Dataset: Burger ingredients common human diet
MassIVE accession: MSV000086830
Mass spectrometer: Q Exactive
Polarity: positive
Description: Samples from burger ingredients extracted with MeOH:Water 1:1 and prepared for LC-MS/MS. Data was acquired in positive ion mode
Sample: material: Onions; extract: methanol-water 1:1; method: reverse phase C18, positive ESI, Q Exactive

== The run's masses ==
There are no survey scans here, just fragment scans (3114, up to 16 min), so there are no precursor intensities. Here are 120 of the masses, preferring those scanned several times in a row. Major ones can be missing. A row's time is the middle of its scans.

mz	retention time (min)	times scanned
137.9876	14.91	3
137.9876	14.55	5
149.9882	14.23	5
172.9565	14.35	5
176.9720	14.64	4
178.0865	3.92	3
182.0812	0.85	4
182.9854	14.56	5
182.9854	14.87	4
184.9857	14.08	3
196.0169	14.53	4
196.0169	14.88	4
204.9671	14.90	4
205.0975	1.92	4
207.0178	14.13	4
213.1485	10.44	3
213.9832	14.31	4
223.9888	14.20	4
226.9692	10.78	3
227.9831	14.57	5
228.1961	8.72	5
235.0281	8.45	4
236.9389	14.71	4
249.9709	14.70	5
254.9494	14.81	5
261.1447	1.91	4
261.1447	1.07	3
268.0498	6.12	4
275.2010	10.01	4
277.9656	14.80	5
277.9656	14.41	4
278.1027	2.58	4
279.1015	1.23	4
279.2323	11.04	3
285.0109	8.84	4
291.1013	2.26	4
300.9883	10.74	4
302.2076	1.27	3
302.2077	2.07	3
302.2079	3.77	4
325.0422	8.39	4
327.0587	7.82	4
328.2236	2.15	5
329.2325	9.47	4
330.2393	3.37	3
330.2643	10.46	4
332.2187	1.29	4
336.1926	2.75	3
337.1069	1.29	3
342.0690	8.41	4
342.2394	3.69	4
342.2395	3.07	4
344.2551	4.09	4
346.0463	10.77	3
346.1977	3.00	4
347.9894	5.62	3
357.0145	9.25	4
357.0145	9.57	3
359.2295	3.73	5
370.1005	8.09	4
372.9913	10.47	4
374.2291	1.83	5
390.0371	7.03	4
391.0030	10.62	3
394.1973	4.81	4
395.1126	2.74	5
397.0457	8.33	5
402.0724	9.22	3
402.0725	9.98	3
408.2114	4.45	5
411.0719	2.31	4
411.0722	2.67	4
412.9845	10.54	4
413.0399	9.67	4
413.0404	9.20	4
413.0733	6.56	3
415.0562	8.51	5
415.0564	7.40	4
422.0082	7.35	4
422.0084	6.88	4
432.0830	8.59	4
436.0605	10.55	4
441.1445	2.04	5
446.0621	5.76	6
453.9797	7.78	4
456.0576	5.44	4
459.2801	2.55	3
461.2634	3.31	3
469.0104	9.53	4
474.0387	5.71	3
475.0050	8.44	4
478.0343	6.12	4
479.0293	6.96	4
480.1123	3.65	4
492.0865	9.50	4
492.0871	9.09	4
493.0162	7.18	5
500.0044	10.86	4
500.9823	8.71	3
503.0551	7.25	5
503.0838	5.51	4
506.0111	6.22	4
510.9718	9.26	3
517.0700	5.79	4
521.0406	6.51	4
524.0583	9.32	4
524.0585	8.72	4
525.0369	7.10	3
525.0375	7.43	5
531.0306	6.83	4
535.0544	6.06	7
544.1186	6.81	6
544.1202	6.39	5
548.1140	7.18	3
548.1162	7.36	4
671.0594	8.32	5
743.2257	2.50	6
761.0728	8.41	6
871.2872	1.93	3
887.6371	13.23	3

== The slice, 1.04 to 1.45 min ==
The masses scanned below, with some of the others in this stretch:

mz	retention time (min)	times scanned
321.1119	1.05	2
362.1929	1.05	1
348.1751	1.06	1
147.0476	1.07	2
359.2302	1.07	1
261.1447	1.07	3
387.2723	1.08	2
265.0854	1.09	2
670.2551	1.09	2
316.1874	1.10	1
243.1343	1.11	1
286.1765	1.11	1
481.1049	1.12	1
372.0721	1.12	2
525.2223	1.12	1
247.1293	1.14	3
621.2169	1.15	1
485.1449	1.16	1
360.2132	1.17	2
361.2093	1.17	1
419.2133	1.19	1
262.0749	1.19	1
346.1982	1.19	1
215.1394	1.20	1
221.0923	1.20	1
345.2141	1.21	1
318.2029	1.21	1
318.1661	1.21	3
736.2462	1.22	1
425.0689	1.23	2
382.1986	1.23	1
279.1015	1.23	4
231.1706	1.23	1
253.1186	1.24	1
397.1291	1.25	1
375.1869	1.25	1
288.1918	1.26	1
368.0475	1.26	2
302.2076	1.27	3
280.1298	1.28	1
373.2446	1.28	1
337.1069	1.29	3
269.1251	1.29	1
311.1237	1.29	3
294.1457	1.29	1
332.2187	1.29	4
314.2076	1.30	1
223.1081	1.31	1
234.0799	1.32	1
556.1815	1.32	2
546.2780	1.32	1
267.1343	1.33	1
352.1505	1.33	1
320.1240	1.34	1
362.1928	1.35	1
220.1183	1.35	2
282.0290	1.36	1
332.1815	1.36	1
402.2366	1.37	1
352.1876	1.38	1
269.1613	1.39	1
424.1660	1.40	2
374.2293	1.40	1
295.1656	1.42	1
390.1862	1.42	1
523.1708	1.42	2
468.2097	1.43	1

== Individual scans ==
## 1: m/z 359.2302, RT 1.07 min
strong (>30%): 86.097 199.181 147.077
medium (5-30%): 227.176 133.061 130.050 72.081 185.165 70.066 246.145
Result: Likely formula C16H30N4O5 ([M+H]+, ion C16H31N4O5+).
Assigned peaks: 70.066 C4H8N+ | 72.081 C4H10N+ | 86.097 C5H12N+ | 130.050 C5H8NO3+ | 133.061 C4H9N2O3+ | 147.077 C5H11N2O3+ | 185.165 C10H21N2O+ | 199.181 C11H23N2O+ | 227.176 C12H23N2O2+ | 246.145 C10H20N3O4+

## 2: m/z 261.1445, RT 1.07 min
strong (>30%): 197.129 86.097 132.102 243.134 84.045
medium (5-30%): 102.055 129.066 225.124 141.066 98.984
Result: Likely formula C11H20N2O5 ([M+H]+, ion C11H21N2O5+).
Assigned peaks: 84.045 C4H6NO+ | 86.097 C5H12N+ | 102.055 C4H8NO2+ | 129.066 C5H9N2O2+ | 132.102 C6H14NO2+ | 141.066 C6H9N2O2+ | 197.129 C10H17N2O2+ | 225.124 C11H17N2O3+ | 243.134 C11H19N2O4+
Chance of each structure for C11H20N2O5 [M+H]+: glutamylisoleucine, CCC(C)C(NC(=O)C(N)CCC(=O)O)C(=O)O: 43% | Glu-Leu, CC(C)CC(NC(=O)C(N)CCC(=O)O)C(=O)O: 3% | gamma-Glu-Ile, CCC(C)C(NC(=O)CCC(N)C(=O)O)C(=O)O: 3% | none of these: 51%

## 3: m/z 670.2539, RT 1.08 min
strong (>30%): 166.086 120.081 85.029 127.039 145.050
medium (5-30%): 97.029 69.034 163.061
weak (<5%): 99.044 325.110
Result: Candidate ion formulas, none certain: C25H45NNaO18+ 0.84. Top candidate: [M+Na]+ of C25H45NO18. Under C25H45NNaO18+: fragment formulas: 166.086 C9H12NO2+, 163.061 C6H11O5+, 145.050 C6H9O4+, 127.039 C6H7O3+, 120.081 C8H10N+, 97.029 C5H5O2+, 85.029 C4H5O2+, 69.034 C4H5O+.

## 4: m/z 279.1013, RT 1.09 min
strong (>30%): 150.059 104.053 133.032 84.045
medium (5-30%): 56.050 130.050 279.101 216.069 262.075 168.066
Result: Neutral formula C10H18N2O5S ([M+H]+); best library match gamma-Glutamylmethionine, SMILES C(=O)(O)C(N)CCC(=O)NC(CCSC)C(=O)O. Stereochemistry is not determined.
Assigned peaks: 56.050 C3H6N+ | 84.045 C4H6NO+ | 104.053 C4H10NS+ | 130.050 C5H8NO3+ from *C(=O)CCC(N)C(=O)O | 133.032 C5H9O2S+ from *C(CCSC)C(=O)O | 150.059 C5H12NO2S+ from *NC(CCSC)C(=O)O | 168.066 C8H10NO3+ | 216.069 C9H14NO3S+ | 262.075 C10H16NO5S+ | 279.101 C10H19N2O5S+ (precursor)

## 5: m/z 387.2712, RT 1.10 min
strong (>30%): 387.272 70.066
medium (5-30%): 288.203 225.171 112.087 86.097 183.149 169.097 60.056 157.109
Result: Likely formula C17H34N6O4 ([M+H]+, ion C17H35N6O4+).
Assigned peaks: 70.066 C4H8N+ | 86.097 C5H12N+ | 112.087 C5H10N3+ | 157.109 C6H13N4O+ | 169.097 C8H13N2O2+ | 183.149 C10H19N2O+ | 225.171 C11H21N4O+ | 288.203 C12H26N5O3+ | 387.272 C17H35N6O4+ (precursor)

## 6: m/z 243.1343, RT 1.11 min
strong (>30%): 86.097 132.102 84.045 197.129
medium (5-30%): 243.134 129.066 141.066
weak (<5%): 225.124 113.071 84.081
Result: Elutes with scan 2, and the two masses fit one molecule, C11H20N2O5, as [M+H]+ there and [M+H-H2O]+ here. The ion is then C11H19N2O4+.
Assigned peaks: 84.045 C4H6NO+ | 86.097 C5H12N+ | 129.066 C5H9N2O2+ | 132.102 C6H14NO2+ | 141.066 C6H9N2O2+ | 197.129 C10H17N2O2+ | 243.134 C11H19N2O4+ (precursor)

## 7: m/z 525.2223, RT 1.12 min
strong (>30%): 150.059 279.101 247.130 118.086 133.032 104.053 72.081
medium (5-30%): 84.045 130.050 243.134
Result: Small ions: 130.050 C5H8NO3+, 118.086 C5H12NO2+, 84.045 C4H6NO+, 72.081 C4H10N+. Often a marker: 84.045 (glutamate or glutamine fragment); isomers are possible.

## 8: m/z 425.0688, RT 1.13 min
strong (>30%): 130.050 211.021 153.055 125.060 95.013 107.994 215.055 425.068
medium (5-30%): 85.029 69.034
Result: Candidate ion formulas, none certain: C14H21N2O9S2+ 0.30; C17H18ClN4O5S+ 0.08. Small ions: 153.055 C8H9O3+, 130.050 C5H8NO3+, 125.060 C7H9O2+, 95.013 C5H3O2+, 85.029 C4H5O2+, 69.034 C4H5O+.

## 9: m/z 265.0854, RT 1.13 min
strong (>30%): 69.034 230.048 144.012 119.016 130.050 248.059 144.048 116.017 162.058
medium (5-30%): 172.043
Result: Ion formula C9H17N2O5S+; adduct and structure open. Likely class: Carboxylic acids and derivatives.
Assigned peaks: 69.034 C4H5O+ | 116.017 C4H6NOS+ | 119.016 C4H7O2S+ | 130.050 C5H8NO3+ | 144.012 C5H6NO2S+ | 144.048 C6H10NOS+ | 162.058 C6H12NO2S+ | 172.043 C7H10NO2S+ | 230.048 C9H12NO4S+ | 248.059 C9H14NO5S+

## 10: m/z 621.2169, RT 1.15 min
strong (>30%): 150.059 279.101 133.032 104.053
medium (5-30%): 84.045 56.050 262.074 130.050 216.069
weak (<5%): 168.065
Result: Small ions: 130.050 C5H8NO3+, 84.045 C4H6NO+, 56.050 C3H6N+.

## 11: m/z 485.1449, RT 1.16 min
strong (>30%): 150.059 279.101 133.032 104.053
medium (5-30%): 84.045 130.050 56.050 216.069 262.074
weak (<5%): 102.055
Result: Candidate ion formulas, none certain: C17H29N2O12S+ 0.48. Small ions: 130.050 C5H8NO3+, 84.045 C4H6NO+, 56.050 C3H6N+.

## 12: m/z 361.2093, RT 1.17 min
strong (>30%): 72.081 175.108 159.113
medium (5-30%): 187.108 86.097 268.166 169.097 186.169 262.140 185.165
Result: Tentative composition C15H29N4O6+.
Assigned peaks: 72.081 C4H10N+ | 86.097 C5H12N+ | 159.113 C7H15N2O2+ | 169.097 C8H13N2O2+ | 175.108 C7H15N2O3+ | 185.165 C10H21N2O+ | 187.108 C8H15N2O3+ | 262.140 C10H20N3O5+ | 268.166 C13H22N3O3+

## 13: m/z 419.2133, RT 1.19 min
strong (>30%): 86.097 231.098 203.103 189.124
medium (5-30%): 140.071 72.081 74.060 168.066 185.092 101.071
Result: Candidate ion formulas, none certain: C17H31N4O8+ 0.24. Small ions: 168.066 C8H10NO3+, 140.071 C7H10NO2+, 101.071 C4H9N2O+, 86.097 C5H12N+, 74.060 C3H8NO+, 72.081 C4H10N+. Often a marker: 86.097 (leucine or isoleucine immonium); isomers are possible.

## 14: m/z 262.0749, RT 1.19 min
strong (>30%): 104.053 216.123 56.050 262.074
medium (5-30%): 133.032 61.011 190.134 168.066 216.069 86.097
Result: Elutes with scan 4, and the two masses fit one molecule, C10H18N2O5S, as [M+H]+ there and [M+H-NH3]+ here. That would make the ion C10H16NO5S+.
Assigned peaks: 56.050 C3H6N+ | 61.011 C2H5S+ | 86.097 C5H12N+ | 104.053 C4H10NS+ | 133.032 C5H9O2S+ | 168.066 C8H10NO3+ | 216.069 C9H14NO3S+ | 262.074 C10H16NO5S+ (precursor)

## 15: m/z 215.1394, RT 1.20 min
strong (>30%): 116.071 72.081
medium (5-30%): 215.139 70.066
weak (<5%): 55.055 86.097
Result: [M+H]+ of Valylproline (C10H18N2O3); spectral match. CC(C)C(N)C(=O)N1CCCC1C(=O)O.
Assigned peaks: 55.055 C4H7+ | 70.066 C4H8N+ pyrrolinium (proline/pyrrolidine immonium) | 72.081 C4H10N+ valine immonium | 86.097 C5H12N+ | 116.071 C5H10NO2+ from *N1CCCC1C(=O)O | 215.139 C10H19N2O3+ (precursor)

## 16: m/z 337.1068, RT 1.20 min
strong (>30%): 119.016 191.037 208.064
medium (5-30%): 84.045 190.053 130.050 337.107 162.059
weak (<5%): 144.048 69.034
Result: Glutamyl-S-(C4H7O2)-Cysteine, CC(CSCC(NC(=O)CCC(N)C(=O)O)C(=O)O)C(=O)O or a close isomer (C12H20N2O7S, [M+H]+).
Assigned peaks: 84.045 C4H6NO+ | 119.016 C4H7O2S+ | 130.050 C5H8NO3+ | 162.059 C6H12NO2S+ | 190.053 C7H12NO3S+ | 191.037 C7H11O4S+ | 208.064 C7H14NO4S+ | 337.107 C12H21N2O7S+ (precursor)
Chance of each structure for C12H20N2O7S [M+H]+: Glutamyl-S-(C4H7O2)-Cysteine, CC(CSCC(NC(=O)CCC(N)C(=O)O)C(=O)O)C(=O)O: 29% | none of these: 71%

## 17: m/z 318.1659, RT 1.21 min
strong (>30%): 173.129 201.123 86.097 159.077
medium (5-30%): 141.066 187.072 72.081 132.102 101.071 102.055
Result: Likely formula C13H23N3O6 ([M+H]+, ion C13H24N3O6+).
Assigned peaks: 72.081 C4H10N+ | 86.097 C5H12N+ | 101.071 C4H9N2O+ | 102.055 C4H8NO2+ | 132.102 C6H14NO2+ | 141.066 C6H9N2O2+ | 159.077 C6H11N2O3+ | 173.129 C8H17N2O2+ | 187.072 C7H11N2O4+ | 201.123 C9H17N2O3+

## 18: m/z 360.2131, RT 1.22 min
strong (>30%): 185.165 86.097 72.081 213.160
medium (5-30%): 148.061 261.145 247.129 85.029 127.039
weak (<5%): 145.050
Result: Likely formula C16H29N3O6 ([M+H]+, ion C16H30N3O6+).
Assigned peaks: 72.081 C4H10N+ | 85.029 C4H5O2+ | 86.097 C5H12N+ | 127.039 C6H7O3+ | 145.050 C6H9O4+ | 148.061 C5H10NO4+ | 185.165 C10H21N2O+ | 213.160 C11H21N2O2+ | 247.129 C10H19N2O5+ | 261.145 C11H21N2O5+
Chance of each structure for C16H29N3O6 [M+H]+: Ile-Val-Glu, CCC(C)C(N)C(=O)NC(C(=O)NC(CCC(=O)O)C(=O)O)C(C)C: 48% | Leu-Val-Glu, CC(C)CC(N)C(=O)NC(C(=O)NC(CCC(=O)O)C(=O)O)C(C)C: 6% | Val-Ile-Glu, CCC(C)C(NC(=O)C(N)C(C)C)C(=O)NC(CCC(=O)O)C(=O)O: 4% | none of these: 42%

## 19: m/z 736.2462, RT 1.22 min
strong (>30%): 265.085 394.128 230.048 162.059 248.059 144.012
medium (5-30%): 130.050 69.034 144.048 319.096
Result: Small ions: 130.050 C5H8NO3+, 69.034 C4H5O+.

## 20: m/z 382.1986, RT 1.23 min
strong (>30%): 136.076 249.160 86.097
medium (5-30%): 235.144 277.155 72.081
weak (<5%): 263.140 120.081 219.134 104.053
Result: Likely formula C18H27N3O6 ([M+H]+, ion C18H28N3O6+).
Assigned peaks: 72.081 C4H10N+ | 86.097 C5H12N+ | 136.076 C8H10NO+ | 235.144 C13H19N2O2+ | 249.160 C14H21N2O2+ | 263.140 C14H19N2O3+ | 277.155 C15H21N2O3+

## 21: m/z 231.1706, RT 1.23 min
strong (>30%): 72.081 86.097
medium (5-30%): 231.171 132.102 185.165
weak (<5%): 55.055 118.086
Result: [M+H]+, C11H22N2O3, C(=O)(NC(C(=O)O)C(C)CC)C(N)C(C)C, ValylIsoleucine [level 2] No standard was run, so an isomer is possible.
Assigned peaks: 55.055 C4H7+ | 72.081 C4H10N+ | 86.097 C5H12N+ | 132.102 C6H14NO2+ | 185.165 C10H21N2O+ | 231.171 C11H23N2O3+ (precursor)

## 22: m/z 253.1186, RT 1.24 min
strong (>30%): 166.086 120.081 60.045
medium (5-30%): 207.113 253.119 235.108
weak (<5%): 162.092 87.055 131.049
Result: [M+H]+ of C12H16N2O4. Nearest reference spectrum Ser-phe, NC(CO)C(=O)NC(Cc1ccccc1)C(=O)O; the fit is partial, so an isomer is as likely.
Assigned peaks: 60.045 C2H6NO+ | 87.055 C3H7N2O+ | 120.081 C8H10N+ | 131.049 C9H7O+ | 162.092 C10H12NO+ | 166.086 C9H12NO2+ | 207.113 C11H15N2O2+ | 235.108 C12H15N2O3+ | 253.119 C12H17N2O4+ (precursor)

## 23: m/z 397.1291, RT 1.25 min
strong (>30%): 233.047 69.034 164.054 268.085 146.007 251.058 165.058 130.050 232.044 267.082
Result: Precursor loses C5H7NO3 to 268.085. Small ions: 130.050 C5H8NO3+, 69.034 C4H5O+.

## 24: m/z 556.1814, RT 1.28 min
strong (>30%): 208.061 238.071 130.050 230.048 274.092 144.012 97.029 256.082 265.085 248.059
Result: Likely formula C20H33N3O13S ([M+H]+, ion C20H34N3O13S+).
Assigned peaks: 97.029 C5H5O2+ | 130.050 C5H8NO3+ | 144.012 C5H6NO2S+ | 208.061 C10H10NO4+ | 230.048 C9H12NO4S+ | 238.071 C11H12NO5+ | 248.059 C9H14NO5S+ | 256.082 C11H14NO6+ | 274.092 C11H16NO7+

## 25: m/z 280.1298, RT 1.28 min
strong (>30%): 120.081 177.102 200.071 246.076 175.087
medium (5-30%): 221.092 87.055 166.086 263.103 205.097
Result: Putatively asparaginyl-phenylalanine (C13H17N3O4, [M+H]+): NC(=O)CC(N)C(=O)NC(Cc1ccccc1)C(=O)O.
Assigned peaks: 87.055 C3H7N2O+ | 120.081 C8H10N+ phenylalanine immonium | 166.086 C9H12NO2+ from *NC(Cc1ccccc1)C(=O)O | 175.087 C10H11N2O+ | 177.102 C10H13N2O+ | 200.071 C12H10NO2+ | 221.092 C11H13N2O3+ from *C(N)C(=O)NC(Cc1ccccc1)C(=O)O | 263.103 C13H15N2O4+

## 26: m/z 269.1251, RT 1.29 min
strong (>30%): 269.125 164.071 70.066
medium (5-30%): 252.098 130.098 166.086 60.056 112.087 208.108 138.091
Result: Likely formula C11H16N4O4 ([M+H]+, ion C11H17N4O4+).
Assigned peaks: 70.066 C4H8N+ | 112.087 C5H10N3+ | 130.098 C5H12N3O+ | 138.091 C8H12NO+ | 164.071 C9H10NO2+ | 166.086 C9H12NO2+ | 208.108 C10H14N3O2+ | 252.098 C11H14N3O4+ | 269.125 C11H17N4O4+ (precursor)

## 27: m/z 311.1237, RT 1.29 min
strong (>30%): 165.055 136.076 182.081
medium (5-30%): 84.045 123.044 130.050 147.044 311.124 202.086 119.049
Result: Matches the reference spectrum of Glutamyltyrosine. Formula C14H18N2O6, ion [M+H]+, structure NC(CCC(O)=NC(Cc1ccc(O)cc1)C(=O)O)C(=O)O.
Assigned peaks: 84.045 C4H6NO+ | 119.049 C8H7O+ | 123.044 C7H7O2+ | 130.050 C5H8NO3+ | 136.076 C8H10NO+ tyrosine immonium | 147.044 C9H7O2+ | 165.055 C9H9O3+ from *C(Cc1ccc(O)cc1)C(=O)O | 182.081 C9H12NO3+ | 202.086 C12H12NO2+ | 311.124 C14H19N2O6+ (precursor)

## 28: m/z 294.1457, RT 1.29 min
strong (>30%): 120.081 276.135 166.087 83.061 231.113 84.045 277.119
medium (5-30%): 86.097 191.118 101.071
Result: Ion formula C14H20N3O4+; adduct and structure open.
Assigned peaks: 83.061 C4H7N2+ | 84.045 C4H6NO+ | 86.097 C5H12N+ | 101.071 C4H9N2O+ | 120.081 C8H10N+ | 166.087 C9H12NO2+ | 191.118 C11H15N2O+ | 231.113 C13H15N2O2+ | 276.135 C14H18N3O3+ | 277.119 C14H17N2O4+

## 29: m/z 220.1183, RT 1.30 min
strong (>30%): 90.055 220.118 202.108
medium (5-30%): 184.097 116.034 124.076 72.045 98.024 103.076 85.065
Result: pantothenic acid, C9H17NO5, [M+H]+, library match (level 2). SMILES C(CC(=O)O)NC(=O)C(O)C(C)(C)CO.
Assigned peaks: 72.045 C3H6NO+ | 85.065 C5H9O+ | 90.055 C3H8NO2+ | 98.024 C4H4NO2+ | 103.076 C5H11O2+ from *C(O)C(C)(C)CO | 116.034 C4H6NO3+ from *C(=O)NCCC(=O)O | 124.076 C7H10NO+ | 184.097 C9H14NO3+ | 202.108 C9H16NO4+ | 220.118 C9H18NO5+ (precursor)

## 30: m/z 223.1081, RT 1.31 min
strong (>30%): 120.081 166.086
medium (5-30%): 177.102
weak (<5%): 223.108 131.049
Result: C11H14N2O3, seen as [M+H]+. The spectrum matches Glycyl-L-phenylalanine, NCC(=O)NC(Cc1ccccc1)C(=O)O (MSI level 2). Isomers are not excluded.
Assigned peaks: 120.081 C8H10N+ phenylalanine immonium | 131.049 C9H7O+ | 166.086 C9H12NO2+ from *NC(Cc1ccccc1)C(=O)O | 177.102 C10H13N2O+ | 223.108 C11H15N2O3+ (precursor)

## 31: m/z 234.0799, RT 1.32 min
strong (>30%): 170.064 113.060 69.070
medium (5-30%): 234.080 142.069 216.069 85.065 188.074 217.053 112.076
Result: Likely formula C9H15NO4S ([M+H]+, ion C9H16NO4S+).
Assigned peaks: 69.070 C5H9+ | 85.065 C5H9O+ | 112.076 C6H10NO+ | 113.060 C6H9O2+ | 142.069 C7H12NS+ | 170.064 C8H12NOS+ | 188.074 C8H14NO2S+ | 216.069 C9H14NO3S+ | 217.053 C9H13O4S+ | 234.080 C9H16NO4S+ (precursor)

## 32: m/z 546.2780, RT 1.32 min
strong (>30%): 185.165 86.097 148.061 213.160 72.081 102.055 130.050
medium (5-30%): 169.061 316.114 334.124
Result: Likely formula C23H39N5O10 ([M+H]+, ion C23H40N5O10+).
Assigned peaks: 72.081 C4H10N+ | 86.097 C5H12N+ | 102.055 C4H8NO2+ | 130.050 C5H8NO3+ | 148.061 C5H10NO4+ | 169.061 C7H9N2O3+ | 185.165 C10H21N2O+ | 213.160 C11H21N2O2+ | 316.114 C12H18N3O7+ | 334.124 C12H20N3O8+
Chance of each structure for C23H39N5O10 [M+H]+: CCC(C)C(NC(=O)C(CCC(=O)O)NC(=O)CN)C(=O)NC(CC(=O)O)C(=O)NC(CC(C)C)C(=O)O: 5% | CCC(C)C(NC(=O)C(N)C(C)C)C(=O)NC(CCC(=O)O)C(=O)NC(C)C(=O)NC(CC(=O)O)C(=O)O (in silico): 4% | CCC(C)C(NC(=O)C(N)C(C)C)C(=O)NC(CC(=O)O)C(=O)NC(CCC(=O)O)C(=O)NC(C)C(=O)O (in silico): 3% | none of these: 88%

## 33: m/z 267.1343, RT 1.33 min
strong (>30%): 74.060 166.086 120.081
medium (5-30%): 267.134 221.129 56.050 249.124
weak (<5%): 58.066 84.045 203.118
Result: Putatively H-Thr-Phe-OH (C13H18N2O4, [M+H]+): CC(O)C(N)C(=O)NC(Cc1ccccc1)C(=O)O No standard was run, so an isomer is possible.
Assigned peaks: 56.050 C3H6N+ | 58.066 C3H8N+ | 74.060 C3H8NO+ | 84.045 C4H6NO+ | 120.081 C8H10N+ phenylalanine immonium | 166.086 C9H12NO2+ from *NC(Cc1ccccc1)C(=O)O | 203.118 C12H15N2O+ | 221.129 C12H17N2O2+ | 249.124 C13H17N2O3+ | 267.134 C13H19N2O4+ (precursor)

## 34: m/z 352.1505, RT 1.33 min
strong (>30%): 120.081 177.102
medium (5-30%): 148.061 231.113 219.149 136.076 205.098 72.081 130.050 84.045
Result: Likely formula C16H21N3O6 ([M+H]+, ion C16H22N3O6+).
Assigned peaks: 72.081 C4H10N+ | 84.045 C4H6NO+ | 120.081 C8H10N+ | 130.050 C5H8NO3+ | 136.076 C8H10NO+ | 148.061 C5H10NO4+ | 177.102 C10H13N2O+ | 205.098 C11H13N2O2+ | 219.149 C13H19N2O+ | 231.113 C13H15N2O2+
Chance of each structure for C16H21N3O6 [M+H]+: Gly-Phe-Glu, NCC(=O)NC(Cc1ccccc1)C(=O)NC(CCC(=O)O)C(=O)O: 5% | Phe-Gly-Glu, NC(Cc1ccccc1)C(=O)NCC(=O)NC(CCC(=O)O)C(=O)O: 5% | none of these: 90%

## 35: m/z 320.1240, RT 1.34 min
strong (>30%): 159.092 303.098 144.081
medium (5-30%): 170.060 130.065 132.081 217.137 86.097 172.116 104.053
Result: Tentatively Tryptophyl-Aspartate, NC(Cc1c[nH]c2ccccc12)C(=O)NC(CC(=O)O)C(=O)O or a related isomer (C15H17N3O5, [M+H]+).
Assigned peaks: 86.097 C5H12N+ | 130.065 C9H8N+ | 132.081 C9H10N+ | 144.081 C10H10N+ | 159.092 C10H11N2+ | 170.060 C11H8NO+ | 303.098 C15H15N2O5+

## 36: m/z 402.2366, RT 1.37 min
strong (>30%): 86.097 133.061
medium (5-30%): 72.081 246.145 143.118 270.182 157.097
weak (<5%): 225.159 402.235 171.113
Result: Likely formula C17H31N5O6 ([M+H]+, ion C17H32N5O6+).
Assigned peaks: 72.081 C4H10N+ | 86.097 C5H12N+ | 133.061 C4H9N2O3+ | 143.118 C7H15N2O+ | 157.097 C7H13N2O2+ | 225.159 C12H21N2O2+ | 246.145 C10H20N3O4+ | 270.182 C13H24N3O3+ | 402.235 C17H32N5O6+ (precursor)

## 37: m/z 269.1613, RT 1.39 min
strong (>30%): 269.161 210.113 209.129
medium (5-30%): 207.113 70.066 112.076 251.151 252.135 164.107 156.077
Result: Likely formula C12H20N4O3 ([M+H]+, ion C12H21N4O3+).
Assigned peaks: 70.066 C4H8N+ | 112.076 C6H10NO+ | 156.077 C6H10N3O2+ | 164.107 C10H14NO+ | 207.113 C11H15N2O2+ | 209.129 C11H17N2O2+ | 210.113 C11H16NO3+ | 251.151 C12H19N4O2+ | 252.135 C12H18N3O3+ | 269.161 C12H21N4O3+ (precursor)
Chance of each structure for C12H20N4O3 [M+H]+: C#CCCCC(=O)NC(CCCNC(=N)N)C(=O)O (in silico): 14% | C=CC1CC(=O)N(C(CCCN=C(N)N)C(=O)O)C1: 8% | none of these: 78%

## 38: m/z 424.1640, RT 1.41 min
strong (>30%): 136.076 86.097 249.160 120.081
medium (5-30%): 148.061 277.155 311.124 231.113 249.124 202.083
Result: Candidate ion formulas, none certain: C20H27ClN3O5+ 0.32. Small ions: 148.061 C5H10NO4+, 136.076 C8H10NO+, 120.081 C8H10N+, 86.097 C5H12N+. Often a marker: 136.076 (tyrosine immonium), 120.081 (phenylalanine immonium); isomers are possible.

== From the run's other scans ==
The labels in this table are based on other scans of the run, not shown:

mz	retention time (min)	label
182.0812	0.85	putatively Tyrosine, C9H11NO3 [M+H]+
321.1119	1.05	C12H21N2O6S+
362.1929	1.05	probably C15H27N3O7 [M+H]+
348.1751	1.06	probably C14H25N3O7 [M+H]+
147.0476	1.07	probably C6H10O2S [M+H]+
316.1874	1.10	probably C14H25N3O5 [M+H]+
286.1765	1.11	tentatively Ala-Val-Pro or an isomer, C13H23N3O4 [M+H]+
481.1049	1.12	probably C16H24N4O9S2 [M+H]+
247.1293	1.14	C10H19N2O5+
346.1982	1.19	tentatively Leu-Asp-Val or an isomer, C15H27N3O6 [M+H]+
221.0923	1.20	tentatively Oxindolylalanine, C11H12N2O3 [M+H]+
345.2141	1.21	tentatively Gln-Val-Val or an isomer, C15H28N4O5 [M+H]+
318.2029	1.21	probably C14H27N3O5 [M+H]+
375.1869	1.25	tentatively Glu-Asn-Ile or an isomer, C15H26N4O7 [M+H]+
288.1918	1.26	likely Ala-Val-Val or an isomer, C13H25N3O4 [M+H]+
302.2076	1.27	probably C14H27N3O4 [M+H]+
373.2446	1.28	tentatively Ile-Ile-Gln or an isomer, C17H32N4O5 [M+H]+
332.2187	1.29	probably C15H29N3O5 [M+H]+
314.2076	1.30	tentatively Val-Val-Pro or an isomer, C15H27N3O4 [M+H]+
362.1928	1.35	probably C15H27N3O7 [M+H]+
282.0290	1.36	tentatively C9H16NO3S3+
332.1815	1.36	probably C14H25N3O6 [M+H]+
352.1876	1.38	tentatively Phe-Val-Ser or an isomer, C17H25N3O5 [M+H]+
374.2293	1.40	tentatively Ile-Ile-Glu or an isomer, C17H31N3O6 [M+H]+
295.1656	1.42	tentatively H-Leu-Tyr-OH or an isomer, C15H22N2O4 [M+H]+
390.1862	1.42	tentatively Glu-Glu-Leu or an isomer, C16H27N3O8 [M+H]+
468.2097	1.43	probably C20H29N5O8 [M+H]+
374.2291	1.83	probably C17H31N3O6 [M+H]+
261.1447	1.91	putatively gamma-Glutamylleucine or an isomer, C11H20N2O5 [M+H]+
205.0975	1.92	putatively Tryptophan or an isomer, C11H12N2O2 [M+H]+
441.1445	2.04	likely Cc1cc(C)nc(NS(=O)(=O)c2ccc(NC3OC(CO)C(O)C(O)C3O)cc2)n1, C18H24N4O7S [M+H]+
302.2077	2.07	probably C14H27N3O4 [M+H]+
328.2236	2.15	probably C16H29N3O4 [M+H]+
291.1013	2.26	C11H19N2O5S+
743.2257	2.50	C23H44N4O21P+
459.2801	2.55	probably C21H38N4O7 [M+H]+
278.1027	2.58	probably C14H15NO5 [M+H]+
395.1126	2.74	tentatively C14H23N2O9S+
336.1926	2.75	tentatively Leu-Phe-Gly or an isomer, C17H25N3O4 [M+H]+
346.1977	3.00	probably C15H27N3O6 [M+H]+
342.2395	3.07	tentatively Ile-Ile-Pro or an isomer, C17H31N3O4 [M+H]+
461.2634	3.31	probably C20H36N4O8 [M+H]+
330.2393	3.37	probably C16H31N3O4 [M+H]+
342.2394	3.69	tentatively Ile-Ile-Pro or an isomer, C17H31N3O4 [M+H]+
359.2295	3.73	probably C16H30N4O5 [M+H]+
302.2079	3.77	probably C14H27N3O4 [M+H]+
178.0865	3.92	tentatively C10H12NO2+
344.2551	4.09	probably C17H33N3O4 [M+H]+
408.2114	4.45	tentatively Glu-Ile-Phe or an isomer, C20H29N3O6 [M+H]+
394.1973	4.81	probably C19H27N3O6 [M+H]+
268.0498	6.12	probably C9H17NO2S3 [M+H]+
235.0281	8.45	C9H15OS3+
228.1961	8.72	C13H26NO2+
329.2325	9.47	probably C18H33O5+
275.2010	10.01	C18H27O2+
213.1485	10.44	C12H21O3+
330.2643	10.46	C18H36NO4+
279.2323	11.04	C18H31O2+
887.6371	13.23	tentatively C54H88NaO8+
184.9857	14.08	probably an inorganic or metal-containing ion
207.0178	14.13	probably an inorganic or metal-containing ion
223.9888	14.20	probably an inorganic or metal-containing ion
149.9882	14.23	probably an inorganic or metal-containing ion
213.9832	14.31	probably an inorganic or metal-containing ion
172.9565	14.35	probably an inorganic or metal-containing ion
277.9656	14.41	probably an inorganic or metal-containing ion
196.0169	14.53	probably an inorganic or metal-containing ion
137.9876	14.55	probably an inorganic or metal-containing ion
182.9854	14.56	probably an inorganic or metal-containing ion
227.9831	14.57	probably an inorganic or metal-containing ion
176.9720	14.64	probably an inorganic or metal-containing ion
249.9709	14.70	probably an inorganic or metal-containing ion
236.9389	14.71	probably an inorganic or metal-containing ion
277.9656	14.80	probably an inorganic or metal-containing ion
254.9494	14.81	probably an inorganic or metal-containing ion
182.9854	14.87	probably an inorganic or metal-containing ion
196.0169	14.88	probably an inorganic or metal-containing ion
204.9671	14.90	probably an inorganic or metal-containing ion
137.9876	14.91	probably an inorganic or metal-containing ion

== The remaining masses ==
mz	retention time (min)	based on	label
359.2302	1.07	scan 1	probably C16H30N4O5 [M+H]+
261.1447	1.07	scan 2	probably C11H20N2O5 [M+H]+
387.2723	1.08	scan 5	probably C17H34N6O4 [M+H]+
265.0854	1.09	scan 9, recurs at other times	C9H17N2O5S+ (perhaps background, or a peak's tail)
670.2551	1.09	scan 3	no label
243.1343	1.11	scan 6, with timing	probably [M+H-H2O]+ of the molecule that gives 261.1447 (C11H20N2O5)
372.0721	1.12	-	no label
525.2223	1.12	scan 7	no label
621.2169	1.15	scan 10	no label
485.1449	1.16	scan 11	no label
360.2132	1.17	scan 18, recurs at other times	probably C16H29N3O6 [M+H]+ (perhaps background, or a peak's tail)
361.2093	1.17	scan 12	tentatively C15H29N4O6+
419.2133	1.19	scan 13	no label
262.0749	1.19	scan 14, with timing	probably [M+H-NH3]+ of the molecule that gives 279.1015 (putatively gamma-Glutamylmethionine)
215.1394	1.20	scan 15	putatively Valylproline, C10H18N2O3 [M+H]+
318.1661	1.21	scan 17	probably C13H23N3O6 [M+H]+
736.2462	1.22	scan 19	no label
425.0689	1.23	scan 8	no label
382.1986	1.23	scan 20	probably C18H27N3O6 [M+H]+
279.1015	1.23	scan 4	putatively gamma-Glutamylmethionine, C10H18N2O5S [M+H]+
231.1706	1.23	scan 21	putatively ValylIsoleucine or an isomer, C11H22N2O3 [M+H]+
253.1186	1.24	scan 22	tentatively Ser-phe or an isomer, C12H16N2O4 [M+H]+
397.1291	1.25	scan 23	no label
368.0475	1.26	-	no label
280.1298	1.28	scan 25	putatively asparaginyl-phenylalanine, C13H17N3O4 [M+H]+
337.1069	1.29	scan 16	Glutamyl-S-(C4H7O2)-Cysteine or an isomer, C12H20N2O7S [M+H]+
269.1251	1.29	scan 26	probably C11H16N4O4 [M+H]+
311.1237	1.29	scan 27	putatively Glutamyltyrosine, C14H18N2O6 [M+H]+
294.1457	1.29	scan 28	C14H20N3O4+
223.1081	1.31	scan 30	putatively Glycyl-L-phenylalanine, C11H14N2O3 [M+H]+
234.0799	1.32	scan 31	probably C9H15NO4S [M+H]+
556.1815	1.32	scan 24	probably C20H33N3O13S [M+H]+
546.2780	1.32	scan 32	probably C23H39N5O10 [M+H]+
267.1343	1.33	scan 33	putatively H-Thr-Phe-OH, C13H18N2O4 [M+H]+
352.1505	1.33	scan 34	probably C16H21N3O6 [M+H]+
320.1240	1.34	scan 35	tentatively Tryptophyl-Aspartate or an isomer, C15H17N3O5 [M+H]+
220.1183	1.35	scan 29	putatively pantothenic acid, C9H17NO5 [M+H]+
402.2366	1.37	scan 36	probably C17H31N5O6 [M+H]+
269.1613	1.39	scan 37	probably C12H20N4O3 [M+H]+
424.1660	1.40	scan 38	no label
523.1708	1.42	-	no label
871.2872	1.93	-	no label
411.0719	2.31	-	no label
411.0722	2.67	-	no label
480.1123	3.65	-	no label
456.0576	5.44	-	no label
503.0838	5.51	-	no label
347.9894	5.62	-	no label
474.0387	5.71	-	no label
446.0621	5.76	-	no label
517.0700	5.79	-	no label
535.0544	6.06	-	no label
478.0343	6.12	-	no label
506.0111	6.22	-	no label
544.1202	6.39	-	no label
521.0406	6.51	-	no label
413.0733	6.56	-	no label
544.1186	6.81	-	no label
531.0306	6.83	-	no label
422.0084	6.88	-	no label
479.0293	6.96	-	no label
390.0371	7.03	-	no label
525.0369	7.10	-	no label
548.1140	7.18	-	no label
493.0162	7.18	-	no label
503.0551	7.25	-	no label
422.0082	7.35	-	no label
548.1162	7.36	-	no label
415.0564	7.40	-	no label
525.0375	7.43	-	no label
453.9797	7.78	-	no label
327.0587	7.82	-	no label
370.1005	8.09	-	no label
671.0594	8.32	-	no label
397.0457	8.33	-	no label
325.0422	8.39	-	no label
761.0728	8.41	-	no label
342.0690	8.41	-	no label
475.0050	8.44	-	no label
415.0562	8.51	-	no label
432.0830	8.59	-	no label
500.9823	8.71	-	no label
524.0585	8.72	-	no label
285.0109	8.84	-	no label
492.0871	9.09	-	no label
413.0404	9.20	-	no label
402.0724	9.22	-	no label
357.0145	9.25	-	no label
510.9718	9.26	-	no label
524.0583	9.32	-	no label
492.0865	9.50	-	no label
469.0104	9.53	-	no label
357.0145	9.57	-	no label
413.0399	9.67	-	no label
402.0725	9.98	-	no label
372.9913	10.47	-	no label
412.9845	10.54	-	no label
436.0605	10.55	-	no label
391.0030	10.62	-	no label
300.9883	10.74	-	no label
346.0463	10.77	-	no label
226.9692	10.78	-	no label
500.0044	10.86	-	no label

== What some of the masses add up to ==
- At 1.07 min, 2 masses probably come from one molecule, C11H20N2O5: 261.1447 [M+H]+ and 243.1343 [M+H-H2O]+.
- At 1.23 min, 2 masses probably come from one molecule, putatively gamma-Glutamylmethionine (C10H18N2O5S): 279.1015 [M+H]+ and 262.0749 [M+H-NH3]+.